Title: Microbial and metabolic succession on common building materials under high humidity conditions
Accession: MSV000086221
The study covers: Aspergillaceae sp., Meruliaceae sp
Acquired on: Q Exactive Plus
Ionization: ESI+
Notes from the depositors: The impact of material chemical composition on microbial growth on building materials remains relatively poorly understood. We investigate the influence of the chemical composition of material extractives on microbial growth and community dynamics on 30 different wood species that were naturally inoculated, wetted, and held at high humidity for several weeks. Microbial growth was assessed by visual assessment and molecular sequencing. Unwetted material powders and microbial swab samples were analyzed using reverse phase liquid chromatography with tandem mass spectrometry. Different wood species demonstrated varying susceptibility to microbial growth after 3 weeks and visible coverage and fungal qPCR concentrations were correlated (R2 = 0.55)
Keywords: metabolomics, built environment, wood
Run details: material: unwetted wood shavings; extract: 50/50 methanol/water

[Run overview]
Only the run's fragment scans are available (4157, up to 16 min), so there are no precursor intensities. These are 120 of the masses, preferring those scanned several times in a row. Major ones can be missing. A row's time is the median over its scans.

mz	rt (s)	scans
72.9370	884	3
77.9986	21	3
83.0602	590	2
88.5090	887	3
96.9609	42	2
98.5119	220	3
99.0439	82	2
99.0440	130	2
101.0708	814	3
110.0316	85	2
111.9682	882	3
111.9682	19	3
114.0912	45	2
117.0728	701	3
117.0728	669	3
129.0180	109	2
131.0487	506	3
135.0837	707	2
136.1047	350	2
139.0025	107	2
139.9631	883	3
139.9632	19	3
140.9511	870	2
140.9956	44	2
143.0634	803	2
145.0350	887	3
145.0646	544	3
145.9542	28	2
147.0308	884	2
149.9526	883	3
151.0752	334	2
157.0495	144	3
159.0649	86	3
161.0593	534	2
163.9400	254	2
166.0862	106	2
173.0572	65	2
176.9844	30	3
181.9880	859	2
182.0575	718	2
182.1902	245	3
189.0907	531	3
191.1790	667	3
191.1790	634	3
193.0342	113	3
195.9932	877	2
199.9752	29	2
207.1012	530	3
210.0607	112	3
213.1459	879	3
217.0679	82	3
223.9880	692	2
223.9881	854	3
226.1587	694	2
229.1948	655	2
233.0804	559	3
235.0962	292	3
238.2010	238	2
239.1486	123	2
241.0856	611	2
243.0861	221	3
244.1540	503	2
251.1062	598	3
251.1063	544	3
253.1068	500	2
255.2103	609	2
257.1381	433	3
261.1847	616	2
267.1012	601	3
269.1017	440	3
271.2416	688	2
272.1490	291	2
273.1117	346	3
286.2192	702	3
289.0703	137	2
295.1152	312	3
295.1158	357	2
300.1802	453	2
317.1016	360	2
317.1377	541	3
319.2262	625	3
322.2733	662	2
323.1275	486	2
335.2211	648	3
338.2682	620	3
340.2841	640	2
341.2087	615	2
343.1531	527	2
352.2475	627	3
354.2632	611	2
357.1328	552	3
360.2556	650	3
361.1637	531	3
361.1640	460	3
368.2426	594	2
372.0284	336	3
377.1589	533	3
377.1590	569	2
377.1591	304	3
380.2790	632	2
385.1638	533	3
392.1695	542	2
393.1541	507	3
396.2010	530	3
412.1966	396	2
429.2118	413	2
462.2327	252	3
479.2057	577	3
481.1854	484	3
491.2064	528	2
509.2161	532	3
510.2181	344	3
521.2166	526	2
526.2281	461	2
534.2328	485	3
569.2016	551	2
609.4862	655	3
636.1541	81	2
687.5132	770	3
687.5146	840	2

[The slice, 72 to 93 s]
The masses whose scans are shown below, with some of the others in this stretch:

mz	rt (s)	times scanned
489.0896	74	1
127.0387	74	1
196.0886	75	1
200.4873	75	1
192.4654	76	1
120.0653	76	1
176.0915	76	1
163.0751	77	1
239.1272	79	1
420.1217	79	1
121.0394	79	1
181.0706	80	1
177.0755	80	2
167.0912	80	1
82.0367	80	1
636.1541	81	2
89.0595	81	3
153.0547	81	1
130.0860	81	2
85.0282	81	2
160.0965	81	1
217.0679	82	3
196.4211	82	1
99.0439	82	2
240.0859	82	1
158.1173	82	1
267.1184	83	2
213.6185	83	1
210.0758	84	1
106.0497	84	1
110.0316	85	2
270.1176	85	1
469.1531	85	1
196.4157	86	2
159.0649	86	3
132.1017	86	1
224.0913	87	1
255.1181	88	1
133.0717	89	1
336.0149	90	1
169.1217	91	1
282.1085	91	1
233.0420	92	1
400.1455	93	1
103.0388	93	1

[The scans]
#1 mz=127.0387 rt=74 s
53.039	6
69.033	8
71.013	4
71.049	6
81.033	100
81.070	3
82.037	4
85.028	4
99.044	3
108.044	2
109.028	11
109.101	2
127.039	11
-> Ion formula C6H7O3+; adduct and structure open. May be an in-source fragment. Estimated probability 1.00.

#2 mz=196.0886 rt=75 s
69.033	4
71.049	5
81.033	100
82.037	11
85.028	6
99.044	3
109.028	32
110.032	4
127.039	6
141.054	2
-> Tentative composition C7H15O6+. The selected precursor is its M+1 isotope peak. Estimated probability 0.57.

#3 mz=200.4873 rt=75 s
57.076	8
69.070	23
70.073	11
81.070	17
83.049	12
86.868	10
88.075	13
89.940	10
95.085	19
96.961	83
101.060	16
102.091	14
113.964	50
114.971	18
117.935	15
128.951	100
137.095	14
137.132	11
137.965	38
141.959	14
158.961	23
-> No confident match or formula.

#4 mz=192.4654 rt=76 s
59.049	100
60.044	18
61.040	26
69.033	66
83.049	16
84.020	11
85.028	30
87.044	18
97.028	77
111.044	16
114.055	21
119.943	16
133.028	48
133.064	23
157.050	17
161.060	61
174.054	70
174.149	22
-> No annotation.

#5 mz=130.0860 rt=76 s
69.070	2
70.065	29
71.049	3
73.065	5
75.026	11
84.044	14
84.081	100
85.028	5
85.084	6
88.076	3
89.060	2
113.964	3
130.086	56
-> Peaks explained: 85.028 C4H5O2+, 84.081 C5H10N+, 84.044 C4H6NO+, 73.065 C4H9O+, 70.065 C4H8N+. Ion formula C6H12NO2+; adduct and structure open. Estimated probability 1.00.

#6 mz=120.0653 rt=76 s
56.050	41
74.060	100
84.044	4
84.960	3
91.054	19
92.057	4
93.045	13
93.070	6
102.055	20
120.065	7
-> C4H10NO3+; most likely C4H9NO3 as [M+H]+. No structure assigned. Estimated probability 0.98.
Structure candidates for C4H9NO3 [M+H]+, most likely first:
threonine, CC(O)C(N)C(=O)O, p=0.16
not listed, p=0.84

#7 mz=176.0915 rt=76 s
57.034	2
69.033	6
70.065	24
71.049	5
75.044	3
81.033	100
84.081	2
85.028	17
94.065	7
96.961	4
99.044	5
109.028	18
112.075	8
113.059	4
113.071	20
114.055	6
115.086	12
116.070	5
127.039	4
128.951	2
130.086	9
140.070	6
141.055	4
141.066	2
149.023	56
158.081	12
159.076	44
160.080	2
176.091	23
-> Ion formula C7H14NO4+; adduct and structure open. Another ion of the same compound would help confirm this. Estimated probability 0.94.

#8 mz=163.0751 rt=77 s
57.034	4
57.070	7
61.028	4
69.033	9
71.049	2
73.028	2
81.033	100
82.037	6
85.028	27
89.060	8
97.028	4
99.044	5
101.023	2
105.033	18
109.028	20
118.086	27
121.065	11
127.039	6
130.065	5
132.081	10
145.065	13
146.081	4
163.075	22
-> Ion formula C10H11O2+; adduct and structure open. May be an in-source fragment. Estimated probability 0.98.

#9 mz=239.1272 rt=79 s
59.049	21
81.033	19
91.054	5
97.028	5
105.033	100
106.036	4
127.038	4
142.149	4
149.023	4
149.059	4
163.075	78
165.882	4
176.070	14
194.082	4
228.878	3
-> Fragment formulas: 163.075 C10H11O2+, 105.033 C7H5O+, 81.033 C5H5O+, 59.049 C3H7O+. C13H19O4+; most likely C13H18O4 as [M+H]+. No structure assigned. Estimated probability 0.96.
Structure candidates for C13H18O4 [M+H]+, most likely first:
2-[2-(2-methoxyethoxy)ethoxy]-1-phenylethanone, COCCOCCOCC(=O)c1ccccc1, p=0.14
1-(2-hydroxypropoxy)propan-2-yl benzoate, CC(O)COCC(C)OC(=O)c1ccccc1, p=0.09
not listed, p=0.77

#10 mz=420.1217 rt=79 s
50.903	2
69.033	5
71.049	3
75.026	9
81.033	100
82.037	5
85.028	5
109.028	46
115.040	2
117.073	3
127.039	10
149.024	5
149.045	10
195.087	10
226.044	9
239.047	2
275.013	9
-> Ranked ion formulas (unconfirmed): C19H22N3O6S+, score 0.85. If right, neutral C19H21N3O6S, [M+H]+. Low-mass fragments fit 127.039 C6H7O3+, 109.028 C6H5O2+, 81.033 C5H5O+.

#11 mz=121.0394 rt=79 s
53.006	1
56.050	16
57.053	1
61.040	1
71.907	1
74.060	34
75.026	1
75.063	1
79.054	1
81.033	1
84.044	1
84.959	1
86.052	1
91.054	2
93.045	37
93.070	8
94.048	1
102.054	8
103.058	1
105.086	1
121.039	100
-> C6H5N2O+; most likely C6H4N2O as [M+H]+. No structure assigned.

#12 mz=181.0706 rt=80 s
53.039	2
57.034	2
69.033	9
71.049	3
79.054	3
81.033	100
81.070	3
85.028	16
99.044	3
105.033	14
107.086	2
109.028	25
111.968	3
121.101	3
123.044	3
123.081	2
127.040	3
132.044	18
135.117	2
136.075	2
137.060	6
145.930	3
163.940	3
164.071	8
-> [M+H]+ of C6H12O6; a weak lead is myo-Inositol, OC1C(O)C(O)C(O)C(O)C1O or something close to it. Estimated probability 0.58.

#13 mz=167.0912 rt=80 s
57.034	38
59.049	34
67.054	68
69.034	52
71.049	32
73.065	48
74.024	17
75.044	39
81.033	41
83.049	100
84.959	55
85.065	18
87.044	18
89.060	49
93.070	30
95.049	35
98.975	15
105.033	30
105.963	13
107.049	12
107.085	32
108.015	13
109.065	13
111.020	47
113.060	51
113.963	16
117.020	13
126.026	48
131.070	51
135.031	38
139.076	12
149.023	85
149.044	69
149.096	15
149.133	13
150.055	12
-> C6H15O5+; most likely C6H14O5 as [M+H]+. No structure assigned. Estimated probability 0.96.
Structure candidates for C6H14O5 [M+H]+, most likely first:
Fucitol, CC(O)C(O)C(O)C(O)CO, p=0.17
not listed, p=0.83

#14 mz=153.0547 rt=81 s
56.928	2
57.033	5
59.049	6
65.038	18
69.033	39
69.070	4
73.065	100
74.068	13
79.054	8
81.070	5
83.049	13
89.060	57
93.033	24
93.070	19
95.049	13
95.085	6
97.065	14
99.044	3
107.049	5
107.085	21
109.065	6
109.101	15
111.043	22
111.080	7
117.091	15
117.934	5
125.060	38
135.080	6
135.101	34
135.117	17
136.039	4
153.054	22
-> Fragments: 125.060 C7H9O2+, 69.033 C4H5O+. Ion formula C8H9O3+; adduct and structure open.

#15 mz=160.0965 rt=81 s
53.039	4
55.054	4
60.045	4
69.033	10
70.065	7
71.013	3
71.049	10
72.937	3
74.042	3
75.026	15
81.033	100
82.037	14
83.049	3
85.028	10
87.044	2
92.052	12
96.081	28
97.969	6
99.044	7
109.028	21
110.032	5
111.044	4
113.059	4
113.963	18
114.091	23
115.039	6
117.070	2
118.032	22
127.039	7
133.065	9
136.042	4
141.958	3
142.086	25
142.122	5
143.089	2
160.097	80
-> Fragment formulas: 96.081 C6H10N+, 81.033 C5H5O+. Ion formula C7H14NO3+; adduct and structure open. Estimated probability 0.99.

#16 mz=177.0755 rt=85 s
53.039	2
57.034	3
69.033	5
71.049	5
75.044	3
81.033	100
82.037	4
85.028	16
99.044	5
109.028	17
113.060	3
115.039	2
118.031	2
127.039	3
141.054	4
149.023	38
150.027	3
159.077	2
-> Fragments: 109.028 C6H5O2+, 81.033 C5H5O+. C7H13O5+; most likely C7H12O5 as [M+H]+. No structure assigned. Estimated probability 0.96.
Structure candidates for C7H12O5 [M+H]+, most likely first:
5-methoxy-7-oxabicyclo[4.1.0]heptane-2,3,4-triol, COC1C(O)C(O)C(O)C2OC12, p=0.13
not listed, p=0.87

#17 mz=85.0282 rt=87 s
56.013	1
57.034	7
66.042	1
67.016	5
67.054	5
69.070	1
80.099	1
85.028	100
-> C4H5O2+; most likely C4H4O2 as [M+H]+. No structure assigned.

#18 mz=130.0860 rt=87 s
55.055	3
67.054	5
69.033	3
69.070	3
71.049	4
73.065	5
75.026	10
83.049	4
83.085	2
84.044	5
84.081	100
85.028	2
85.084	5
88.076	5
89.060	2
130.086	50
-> C6H12NO2+; most likely C6H11NO2 as [M+H]+. No structure assigned. Estimated probability 0.98.

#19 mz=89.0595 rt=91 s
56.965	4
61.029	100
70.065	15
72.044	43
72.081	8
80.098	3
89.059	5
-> Losses from the precursor: C2H4 to 61.029. Low-mass fragments fit 61.029 C2H5O2+.

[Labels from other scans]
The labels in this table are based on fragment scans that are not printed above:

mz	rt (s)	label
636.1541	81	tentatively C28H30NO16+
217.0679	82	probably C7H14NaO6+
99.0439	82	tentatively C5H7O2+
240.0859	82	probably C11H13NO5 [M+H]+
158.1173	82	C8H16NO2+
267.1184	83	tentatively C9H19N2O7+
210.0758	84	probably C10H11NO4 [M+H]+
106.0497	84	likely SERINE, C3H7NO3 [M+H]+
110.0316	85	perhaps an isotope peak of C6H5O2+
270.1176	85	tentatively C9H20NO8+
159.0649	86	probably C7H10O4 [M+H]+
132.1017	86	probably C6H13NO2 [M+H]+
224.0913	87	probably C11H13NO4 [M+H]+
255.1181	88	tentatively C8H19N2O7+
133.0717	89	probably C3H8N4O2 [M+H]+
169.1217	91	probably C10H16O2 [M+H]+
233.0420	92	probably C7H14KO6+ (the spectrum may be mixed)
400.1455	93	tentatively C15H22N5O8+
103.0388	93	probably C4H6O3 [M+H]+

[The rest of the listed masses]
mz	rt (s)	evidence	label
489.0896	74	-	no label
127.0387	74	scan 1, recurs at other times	C6H7O3+ (perhaps background, or a peak's tail)
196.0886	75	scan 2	perhaps an isotope peak of C7H15O6+
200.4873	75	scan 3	no label
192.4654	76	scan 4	no label
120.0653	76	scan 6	probably C4H9NO3 [M+H]+
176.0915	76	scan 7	probably C7H14NO4+
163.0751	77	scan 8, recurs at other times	C10H11O2+ (perhaps background, or a peak's tail)
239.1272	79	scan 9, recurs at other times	probably C13H18O4 [M+H]+ (perhaps background, or a peak's tail)
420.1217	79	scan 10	no label
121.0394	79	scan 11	probably C6H4N2O [M+H]+
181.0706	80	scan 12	tentatively myo-Inositol or an isomer, C6H12O6 [M+H]+
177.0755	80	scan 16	probably C7H12O5 [M+H]+
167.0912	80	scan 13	probably C6H14O5 [M+H]+
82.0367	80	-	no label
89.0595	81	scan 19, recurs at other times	no label (perhaps background, or a peak's tail)
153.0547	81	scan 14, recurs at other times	probably C8H9O3+ (perhaps background, or a peak's tail)
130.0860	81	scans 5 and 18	probably C6H11NO2 [M+H]+
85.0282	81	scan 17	probably C4H4O2 [M+H]+
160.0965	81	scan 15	C7H14NO3+
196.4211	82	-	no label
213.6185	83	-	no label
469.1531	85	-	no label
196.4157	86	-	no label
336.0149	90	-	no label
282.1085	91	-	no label